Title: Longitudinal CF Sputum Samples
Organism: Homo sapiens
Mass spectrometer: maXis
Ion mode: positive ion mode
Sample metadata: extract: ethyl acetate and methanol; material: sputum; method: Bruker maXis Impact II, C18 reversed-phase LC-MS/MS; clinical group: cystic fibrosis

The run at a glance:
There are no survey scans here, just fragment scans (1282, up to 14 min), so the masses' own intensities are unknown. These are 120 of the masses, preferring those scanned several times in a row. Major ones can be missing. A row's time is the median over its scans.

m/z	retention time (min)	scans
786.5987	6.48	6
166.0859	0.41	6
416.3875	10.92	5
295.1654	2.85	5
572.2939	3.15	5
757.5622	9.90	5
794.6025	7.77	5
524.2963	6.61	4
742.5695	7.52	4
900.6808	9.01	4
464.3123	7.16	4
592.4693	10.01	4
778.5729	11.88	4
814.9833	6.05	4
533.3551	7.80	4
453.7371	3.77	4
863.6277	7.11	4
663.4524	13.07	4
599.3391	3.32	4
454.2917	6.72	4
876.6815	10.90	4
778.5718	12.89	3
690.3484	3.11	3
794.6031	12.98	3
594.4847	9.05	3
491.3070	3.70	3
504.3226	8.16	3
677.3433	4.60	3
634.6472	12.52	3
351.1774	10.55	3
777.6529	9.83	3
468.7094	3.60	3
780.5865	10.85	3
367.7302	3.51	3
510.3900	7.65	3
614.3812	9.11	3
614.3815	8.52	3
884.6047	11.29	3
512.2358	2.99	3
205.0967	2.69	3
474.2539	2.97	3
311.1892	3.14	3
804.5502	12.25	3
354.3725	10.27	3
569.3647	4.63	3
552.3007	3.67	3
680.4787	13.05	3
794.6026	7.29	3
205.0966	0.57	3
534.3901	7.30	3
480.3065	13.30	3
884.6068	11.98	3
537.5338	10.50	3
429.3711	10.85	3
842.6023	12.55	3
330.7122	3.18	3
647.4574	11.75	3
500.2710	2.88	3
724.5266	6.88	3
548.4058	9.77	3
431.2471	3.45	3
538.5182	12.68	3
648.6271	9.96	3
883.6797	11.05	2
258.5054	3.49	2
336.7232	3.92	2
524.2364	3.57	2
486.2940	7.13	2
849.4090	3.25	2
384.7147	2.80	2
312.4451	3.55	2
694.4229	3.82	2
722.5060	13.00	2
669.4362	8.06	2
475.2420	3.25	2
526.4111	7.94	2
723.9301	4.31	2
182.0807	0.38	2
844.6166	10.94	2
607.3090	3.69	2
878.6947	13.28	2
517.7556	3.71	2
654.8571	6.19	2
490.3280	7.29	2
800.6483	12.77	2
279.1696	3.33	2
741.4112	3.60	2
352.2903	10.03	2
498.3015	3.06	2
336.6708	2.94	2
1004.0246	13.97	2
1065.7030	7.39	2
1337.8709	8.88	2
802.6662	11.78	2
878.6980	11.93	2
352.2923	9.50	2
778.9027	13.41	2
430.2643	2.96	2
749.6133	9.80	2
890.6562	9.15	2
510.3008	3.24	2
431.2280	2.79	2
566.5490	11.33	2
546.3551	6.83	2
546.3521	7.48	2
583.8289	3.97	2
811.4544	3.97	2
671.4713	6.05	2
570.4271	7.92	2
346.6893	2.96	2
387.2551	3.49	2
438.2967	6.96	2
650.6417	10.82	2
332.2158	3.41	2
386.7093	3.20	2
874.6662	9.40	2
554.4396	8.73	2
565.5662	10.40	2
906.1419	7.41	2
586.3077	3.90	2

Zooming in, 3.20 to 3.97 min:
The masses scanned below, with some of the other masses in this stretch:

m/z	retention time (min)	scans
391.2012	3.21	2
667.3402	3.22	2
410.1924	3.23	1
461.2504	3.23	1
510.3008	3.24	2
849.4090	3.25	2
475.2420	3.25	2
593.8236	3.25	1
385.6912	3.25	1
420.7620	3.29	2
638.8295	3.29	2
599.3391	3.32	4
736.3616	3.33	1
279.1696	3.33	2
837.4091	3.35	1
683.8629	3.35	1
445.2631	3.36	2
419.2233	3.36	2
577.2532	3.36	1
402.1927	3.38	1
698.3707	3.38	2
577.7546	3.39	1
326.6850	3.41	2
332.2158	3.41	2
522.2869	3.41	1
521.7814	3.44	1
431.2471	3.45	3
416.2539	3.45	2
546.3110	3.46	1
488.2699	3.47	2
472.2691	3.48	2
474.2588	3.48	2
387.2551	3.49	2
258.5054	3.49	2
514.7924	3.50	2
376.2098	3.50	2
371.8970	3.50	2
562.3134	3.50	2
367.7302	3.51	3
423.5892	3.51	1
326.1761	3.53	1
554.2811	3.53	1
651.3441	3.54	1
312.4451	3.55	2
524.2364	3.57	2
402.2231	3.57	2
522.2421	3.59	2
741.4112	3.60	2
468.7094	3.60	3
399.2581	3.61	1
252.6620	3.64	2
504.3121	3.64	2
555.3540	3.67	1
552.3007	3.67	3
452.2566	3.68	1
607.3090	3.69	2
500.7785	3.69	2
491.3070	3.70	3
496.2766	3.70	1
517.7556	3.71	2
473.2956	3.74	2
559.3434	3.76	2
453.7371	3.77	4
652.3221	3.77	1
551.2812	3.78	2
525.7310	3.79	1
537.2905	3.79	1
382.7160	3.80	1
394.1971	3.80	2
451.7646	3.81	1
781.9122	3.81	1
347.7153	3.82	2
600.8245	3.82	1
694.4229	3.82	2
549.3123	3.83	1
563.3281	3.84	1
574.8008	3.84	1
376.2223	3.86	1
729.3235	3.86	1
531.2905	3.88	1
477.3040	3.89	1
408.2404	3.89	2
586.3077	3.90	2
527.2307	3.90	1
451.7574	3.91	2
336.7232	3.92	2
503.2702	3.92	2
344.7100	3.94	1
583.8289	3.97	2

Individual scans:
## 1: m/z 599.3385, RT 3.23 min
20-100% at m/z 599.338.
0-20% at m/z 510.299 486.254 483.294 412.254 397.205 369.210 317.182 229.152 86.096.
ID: Ion C27H47N6O9+, likely [M+H]+ of C27H46N6O9; structure open. This scan alone may not settle the call.
Peaks:
- 599.338 precursor
- 486.254 C21H36N5O8+
- 317.182 C13H25N4O5+
- 86.096 C5H12N+

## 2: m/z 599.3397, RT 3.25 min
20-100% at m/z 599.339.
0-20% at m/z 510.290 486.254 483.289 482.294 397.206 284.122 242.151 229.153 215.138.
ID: Ion C27H47N6O9+, likely [M+H]+ of C27H46N6O9; structure open. This scan alone may not settle the call.
Peaks:
- 599.339 precursor
- 510.290 C24H40N5O7+ (C3H7NO2 lost)
- 486.254 C21H36N5O8+
- 397.206 C18H29N4O6+
- 242.151 C11H20N3O3+
- 215.138 C10H19N2O3+

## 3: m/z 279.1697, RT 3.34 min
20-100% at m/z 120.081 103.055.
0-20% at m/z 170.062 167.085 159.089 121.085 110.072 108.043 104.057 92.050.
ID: Ion C15H23N2O3+, likely [M+H]+ of C15H22N2O3; structure open. Class: Carboxylic acids and derivatives.
Structure candidates for C15H22N2O3 [M+H]+, most likely first:
- 0.06 2-(pentylcarbamoylamino)-3-phenylpropanoic acid, CCCCCNC(=O)NC(Cc1ccccc1)C(=O)O
- 0.04 2-(6-aminohexanoylamino)-3-phenylpropanoic acid, NCCCCCC(=O)NC(Cc1ccccc1)C(=O)O (in silico)
- 0.90 none of these
Peaks:
- 167.085 C13H11+
- 120.081 C8H10N+
- 108.043 C6H6NO+
- 103.055 C8H7+
- 92.050 C6H6N+

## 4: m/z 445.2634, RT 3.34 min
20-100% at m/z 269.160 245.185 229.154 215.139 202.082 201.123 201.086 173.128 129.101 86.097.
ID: Ion C20H37N4O7+, likely [M+H]+ of C20H36N4O7; structure open. This scan alone may not settle the call.
Peaks:
- 245.185 C12H25N2O3+
- 229.154 C11H21N2O3+
- 215.139 C10H19N2O3+
- 202.082 C7H12N3O4+
- 201.123 C9H17N2O3+
- 201.086 C8H13N2O4+
- 173.128 C8H17N2O2+
- 129.101 C6H13N2O+
- 86.097 C5H12N+

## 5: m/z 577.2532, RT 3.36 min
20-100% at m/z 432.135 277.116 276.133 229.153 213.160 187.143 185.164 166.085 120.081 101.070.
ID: Small ions: 120.081 C8H10N+, 101.070 C4H9N2O+. Commonly read as 120.081 (phenylalanine immonium), though other structures fit. No confident formula. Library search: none.

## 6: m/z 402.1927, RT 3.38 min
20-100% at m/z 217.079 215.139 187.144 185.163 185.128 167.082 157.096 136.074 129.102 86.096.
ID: Small ions: 129.102 C6H13N2O+, 86.096 C5H12N+. Commonly read as 86.096 (leucine or isoleucine immonium), though other structures fit. No confident formula. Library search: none.

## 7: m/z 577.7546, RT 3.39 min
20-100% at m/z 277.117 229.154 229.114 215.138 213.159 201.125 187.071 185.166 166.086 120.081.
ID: Small ions: 166.086 C9H12NO2+, 120.081 C8H10N+. Commonly read as 120.081 (phenylalanine immonium), though other structures fit. No confident formula. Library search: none.

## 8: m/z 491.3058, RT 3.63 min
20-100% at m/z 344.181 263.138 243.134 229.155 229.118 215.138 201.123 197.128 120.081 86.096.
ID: Small ions: 120.081 C8H10N+, 86.096 C5H12N+. Commonly read as 120.081 (phenylalanine immonium), 86.096 (leucine or isoleucine immonium), though other structures fit. No confident formula. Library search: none.

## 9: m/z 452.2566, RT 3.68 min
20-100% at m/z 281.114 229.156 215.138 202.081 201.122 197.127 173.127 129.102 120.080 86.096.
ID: Small ions: 129.102 C6H13N2O+, 120.080 C8H10N+, 86.096 C5H12N+. Commonly read as 120.080 (phenylalanine immonium), 86.096 (leucine or isoleucine immonium), though other structures fit. No confident formula. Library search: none.

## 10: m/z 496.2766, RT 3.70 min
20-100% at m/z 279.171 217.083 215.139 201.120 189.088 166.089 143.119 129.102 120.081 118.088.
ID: Small ions: 129.102 C6H13N2O+, 120.081 C8H10N+. Commonly read as 120.081 (phenylalanine immonium), though other structures fit. No confident formula. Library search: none.

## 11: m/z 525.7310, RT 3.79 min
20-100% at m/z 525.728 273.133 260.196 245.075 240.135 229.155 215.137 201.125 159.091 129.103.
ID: Small ions: 159.091 C10H11N2+. Commonly read as 159.091 (tryptophan immonium), though other structures fit. No confident formula. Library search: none.

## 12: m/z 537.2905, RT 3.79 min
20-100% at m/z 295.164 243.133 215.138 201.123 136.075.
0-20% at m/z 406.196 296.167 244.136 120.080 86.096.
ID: Ion C26H41N4O8+, likely [M+H]+ of C26H40N4O8; structure open. Class: Polypeptides.
Peaks:
- 406.196 C20H28N3O6+
- 243.133 C11H19N2O4+
- 215.138 C10H19N2O3+
- 201.123 C9H17N2O3+
- 136.075 C8H10NO+
- 120.080 C8H10N+
- 86.096 C5H12N+

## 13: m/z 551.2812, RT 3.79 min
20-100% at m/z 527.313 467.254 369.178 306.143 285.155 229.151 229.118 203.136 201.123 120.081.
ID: Ion C25H39N6O8+, likely [M+H]+ of C25H38N6O8; structure open. This scan alone may not settle the call.
Peaks:
- 306.143 C15H20N3O4+
- 229.118 C10H17N2O4+
- 201.123 C9H17N2O3+
- 120.081 C8H10N+

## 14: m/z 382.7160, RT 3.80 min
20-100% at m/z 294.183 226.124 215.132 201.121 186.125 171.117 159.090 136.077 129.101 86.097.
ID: Small ions: 171.117 C13H15+. No confident formula. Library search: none.

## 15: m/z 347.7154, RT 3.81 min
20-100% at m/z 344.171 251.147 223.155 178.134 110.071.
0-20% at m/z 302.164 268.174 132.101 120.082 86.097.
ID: Small ions: 110.071 C5H8N3+, 86.097 C5H12N+. Commonly read as 110.071 (histidine immonium), 86.097 (leucine or isoleucine immonium), though other structures fit. No confident formula. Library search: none.

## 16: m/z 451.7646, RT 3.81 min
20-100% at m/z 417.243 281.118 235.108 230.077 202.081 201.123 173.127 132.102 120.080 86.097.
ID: Small ions: 132.102 C6H14NO2+, 120.080 C8H10N+, 86.097 C5H12N+. Commonly read as 120.080 (phenylalanine immonium), 86.097 (leucine or isoleucine immonium), though other structures fit. No confident formula. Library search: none.

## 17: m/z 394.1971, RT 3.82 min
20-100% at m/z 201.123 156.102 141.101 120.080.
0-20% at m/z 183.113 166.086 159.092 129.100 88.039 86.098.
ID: Tentatively Asp-Leu-Phe, CC(C)CC(NC(=O)C(N)CC(=O)O)C(=O)NC(Cc1ccccc1)C(=O)O or a related isomer (C19H27N3O6, [M+H]+). Class: Polypeptides.
Structure candidates for C19H27N3O6 [M+H]+, most likely first:
- 0.24 Asp-Leu-Phe, CC(C)CC(NC(=O)C(N)CC(=O)O)C(=O)NC(Cc1ccccc1)C(=O)O
- 0.09 Asp-Ile-Phe, CCC(C)C(NC(=O)C(N)CC(=O)O)C(=O)NC(Cc1ccccc1)C(=O)O
- 0.67 none of these
Peaks:
- 201.123 C9H17N2O3+
- 183.113 C9H15N2O2+
- 166.086 C9H12NO2+
- 159.092 C10H11N2+
- 156.102 C8H14NO2+
- 120.080 C8H10N+
- 88.039 C3H6NO2+

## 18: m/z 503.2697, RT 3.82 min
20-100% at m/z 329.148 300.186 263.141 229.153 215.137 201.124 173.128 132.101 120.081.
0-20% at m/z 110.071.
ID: Small ions: 173.128 C8H17N2O2+, 120.081 C8H10N+, 110.071 C5H8N3+. Commonly read as 120.081 (phenylalanine immonium), 110.071 (histidine immonium), though other structures fit. No confident formula. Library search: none.

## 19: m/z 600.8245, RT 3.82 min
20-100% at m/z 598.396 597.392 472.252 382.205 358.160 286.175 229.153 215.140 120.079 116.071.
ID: Small ions: 116.071 C5H10NO2+. No confident formula. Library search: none.

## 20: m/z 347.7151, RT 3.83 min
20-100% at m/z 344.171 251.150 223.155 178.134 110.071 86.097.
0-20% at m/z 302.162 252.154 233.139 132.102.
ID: Small ions: 110.071 C5H8N3+, 86.097 C5H12N+. Commonly read as 110.071 (histidine immonium), 86.097 (leucine or isoleucine immonium), though other structures fit. No confident formula. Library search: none.

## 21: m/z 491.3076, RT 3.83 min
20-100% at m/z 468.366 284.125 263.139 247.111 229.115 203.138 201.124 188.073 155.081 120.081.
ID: Small ions: 155.081 C7H11N2O2+, 120.081 C8H10N+. Commonly read as 120.081 (phenylalanine immonium), though other structures fit. No confident formula. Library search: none.

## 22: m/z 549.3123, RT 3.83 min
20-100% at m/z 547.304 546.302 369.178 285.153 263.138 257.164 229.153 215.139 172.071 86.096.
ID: Small ions: 86.096 C5H12N+. Commonly read as 86.096 (leucine or isoleucine immonium), though other structures fit. No confident formula. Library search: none.

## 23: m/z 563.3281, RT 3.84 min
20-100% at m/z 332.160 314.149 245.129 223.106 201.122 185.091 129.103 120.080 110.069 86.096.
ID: Small ions: 120.080 C8H10N+, 86.096 C5H12N+. Commonly read as 120.080 (phenylalanine immonium), 86.096 (leucine or isoleucine immonium), though other structures fit. No confident formula. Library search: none.

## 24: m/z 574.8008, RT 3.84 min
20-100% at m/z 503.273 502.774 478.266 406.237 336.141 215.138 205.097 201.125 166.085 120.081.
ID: Small ions: 120.081 C8H10N+. Commonly read as 120.081 (phenylalanine immonium), though other structures fit. No confident formula. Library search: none.

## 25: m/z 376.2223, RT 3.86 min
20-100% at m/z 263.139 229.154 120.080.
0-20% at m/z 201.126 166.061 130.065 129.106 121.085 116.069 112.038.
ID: Best ion formula, uncertain: C20H30N3O4+. This scan alone may not settle the call.

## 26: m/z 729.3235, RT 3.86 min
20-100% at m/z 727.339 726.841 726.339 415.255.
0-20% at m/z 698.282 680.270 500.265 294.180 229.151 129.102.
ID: Losses from the precursor: CH5N to 698.282. Small ions: 129.102 C6H13N2O+. No confident formula. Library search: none.

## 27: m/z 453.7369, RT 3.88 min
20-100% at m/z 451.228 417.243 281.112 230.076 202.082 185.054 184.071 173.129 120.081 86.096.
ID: Small ions: 173.129 C8H17N2O2+, 120.081 C8H10N+, 86.096 C5H12N+. Commonly read as 120.081 (phenylalanine immonium), though other structures fit. No confident formula. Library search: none.

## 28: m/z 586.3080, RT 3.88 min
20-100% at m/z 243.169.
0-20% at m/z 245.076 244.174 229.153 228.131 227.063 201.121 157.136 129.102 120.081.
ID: Best ion formula, uncertain: C26H44N5O10+.
Peaks:
- 245.076 C9H13N2O6+
- 228.131 C5H18N5O5+
- 129.102 C6H13N2O+
- 120.081 C8H10N+

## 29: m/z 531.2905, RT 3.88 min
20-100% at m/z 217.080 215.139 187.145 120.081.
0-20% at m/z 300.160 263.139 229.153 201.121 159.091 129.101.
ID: Small ions: 159.091 C10H11N2+, 120.081 C8H10N+. Commonly read as 120.081 (phenylalanine immonium), though other structures fit. No confident formula. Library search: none.

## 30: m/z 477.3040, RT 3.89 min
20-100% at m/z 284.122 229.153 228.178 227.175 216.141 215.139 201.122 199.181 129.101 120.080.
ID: Small ions: 120.080 C8H10N+. Commonly read as 120.080 (phenylalanine immonium), though other structures fit. No confident formula. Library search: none.

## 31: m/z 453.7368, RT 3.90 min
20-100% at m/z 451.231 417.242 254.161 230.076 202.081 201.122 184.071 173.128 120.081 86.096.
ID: Small ions: 120.081 C8H10N+, 86.096 C5H12N+. Commonly read as 120.081 (phenylalanine immonium), though other structures fit. No confident formula. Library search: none.

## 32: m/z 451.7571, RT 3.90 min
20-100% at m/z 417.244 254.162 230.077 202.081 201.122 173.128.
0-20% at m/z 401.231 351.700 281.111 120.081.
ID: Small ions: 120.081 C8H10N+. Commonly read as 120.081 (phenylalanine immonium), though other structures fit. No confident formula. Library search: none.

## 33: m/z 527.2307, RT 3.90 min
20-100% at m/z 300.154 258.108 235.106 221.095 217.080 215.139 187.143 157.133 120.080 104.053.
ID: No confident formula. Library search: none.

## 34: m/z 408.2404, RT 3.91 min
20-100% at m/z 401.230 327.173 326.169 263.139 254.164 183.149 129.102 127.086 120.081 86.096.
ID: Small ions: 129.102 C6H13N2O+, 127.086 C6H11N2O+, 120.081 C8H10N+, 86.096 C5H12N+. Commonly read as 120.081 (phenylalanine immonium), 86.096 (leucine or isoleucine immonium), though other structures fit. No confident formula. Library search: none.

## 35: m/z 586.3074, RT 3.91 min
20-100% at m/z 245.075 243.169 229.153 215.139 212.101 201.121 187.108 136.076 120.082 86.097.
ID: Small ions: 136.076 C8H10NO+, 86.097 C5H12N+. Commonly read as 136.076 (tyrosine immonium), 86.097 (leucine or isoleucine immonium), though other structures fit. No confident formula. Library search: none.

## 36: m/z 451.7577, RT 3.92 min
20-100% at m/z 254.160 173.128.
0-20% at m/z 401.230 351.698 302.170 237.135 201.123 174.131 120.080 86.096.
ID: Small ions: 173.128 C8H17N2O2+, 120.080 C8H10N+, 86.096 C5H12N+. No confident formula. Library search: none.

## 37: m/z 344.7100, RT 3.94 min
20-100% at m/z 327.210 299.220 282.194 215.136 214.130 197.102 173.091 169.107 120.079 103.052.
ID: No confident formula. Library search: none.

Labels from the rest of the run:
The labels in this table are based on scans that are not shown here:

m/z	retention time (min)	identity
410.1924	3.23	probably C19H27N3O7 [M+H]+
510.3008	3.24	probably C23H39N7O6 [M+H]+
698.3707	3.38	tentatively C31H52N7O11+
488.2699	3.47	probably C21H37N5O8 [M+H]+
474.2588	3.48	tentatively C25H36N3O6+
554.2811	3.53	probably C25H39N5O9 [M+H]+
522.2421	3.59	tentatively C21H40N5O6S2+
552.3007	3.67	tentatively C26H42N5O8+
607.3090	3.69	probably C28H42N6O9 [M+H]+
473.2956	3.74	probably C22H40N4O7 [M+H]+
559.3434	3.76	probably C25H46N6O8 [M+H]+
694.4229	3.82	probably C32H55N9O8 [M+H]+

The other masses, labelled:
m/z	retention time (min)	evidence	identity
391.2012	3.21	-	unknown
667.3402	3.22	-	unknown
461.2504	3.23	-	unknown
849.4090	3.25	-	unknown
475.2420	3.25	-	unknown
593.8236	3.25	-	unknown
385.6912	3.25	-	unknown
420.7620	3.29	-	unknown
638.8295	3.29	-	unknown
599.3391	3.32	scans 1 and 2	probably C27H46N6O9 [M+H]+
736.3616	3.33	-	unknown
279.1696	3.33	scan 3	probably C15H22N2O3 [M+H]+
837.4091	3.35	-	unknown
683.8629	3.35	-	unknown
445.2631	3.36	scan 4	probably C20H36N4O7 [M+H]+
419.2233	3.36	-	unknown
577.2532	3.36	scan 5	unknown
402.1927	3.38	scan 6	unknown
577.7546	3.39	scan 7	unknown
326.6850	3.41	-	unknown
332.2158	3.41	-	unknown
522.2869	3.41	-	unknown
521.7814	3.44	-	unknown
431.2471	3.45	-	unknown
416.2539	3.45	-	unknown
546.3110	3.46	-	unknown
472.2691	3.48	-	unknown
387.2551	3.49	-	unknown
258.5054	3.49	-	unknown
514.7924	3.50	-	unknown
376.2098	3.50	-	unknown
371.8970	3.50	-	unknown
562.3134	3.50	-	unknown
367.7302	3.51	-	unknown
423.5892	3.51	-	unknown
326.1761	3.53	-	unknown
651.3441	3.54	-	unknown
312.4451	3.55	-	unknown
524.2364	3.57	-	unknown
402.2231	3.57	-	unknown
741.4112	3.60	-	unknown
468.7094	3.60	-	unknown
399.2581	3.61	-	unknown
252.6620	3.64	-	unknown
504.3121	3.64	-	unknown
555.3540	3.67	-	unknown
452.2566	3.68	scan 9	unknown
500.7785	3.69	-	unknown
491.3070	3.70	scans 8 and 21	unknown
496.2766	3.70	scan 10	unknown
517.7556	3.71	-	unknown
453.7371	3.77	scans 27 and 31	unknown
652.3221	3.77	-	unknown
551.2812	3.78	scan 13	probably C25H38N6O8 [M+H]+
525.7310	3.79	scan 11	unknown
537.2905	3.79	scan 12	probably C26H40N4O8 [M+H]+
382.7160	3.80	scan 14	unknown
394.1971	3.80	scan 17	tentatively Asp-Leu-Phe or an isomer, C19H27N3O6 [M+H]+
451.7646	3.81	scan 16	unknown
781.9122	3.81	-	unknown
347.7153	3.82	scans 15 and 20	unknown
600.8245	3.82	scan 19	unknown
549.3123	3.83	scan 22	unknown
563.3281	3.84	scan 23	unknown
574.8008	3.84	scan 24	unknown
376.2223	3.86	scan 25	tentatively C20H30N3O4+
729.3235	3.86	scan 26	unknown
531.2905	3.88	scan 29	unknown
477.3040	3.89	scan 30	unknown
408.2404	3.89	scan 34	unknown
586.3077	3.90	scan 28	tentatively C26H44N5O10+
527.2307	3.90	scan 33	unknown
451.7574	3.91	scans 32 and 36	unknown
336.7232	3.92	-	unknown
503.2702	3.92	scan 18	unknown
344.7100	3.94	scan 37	unknown
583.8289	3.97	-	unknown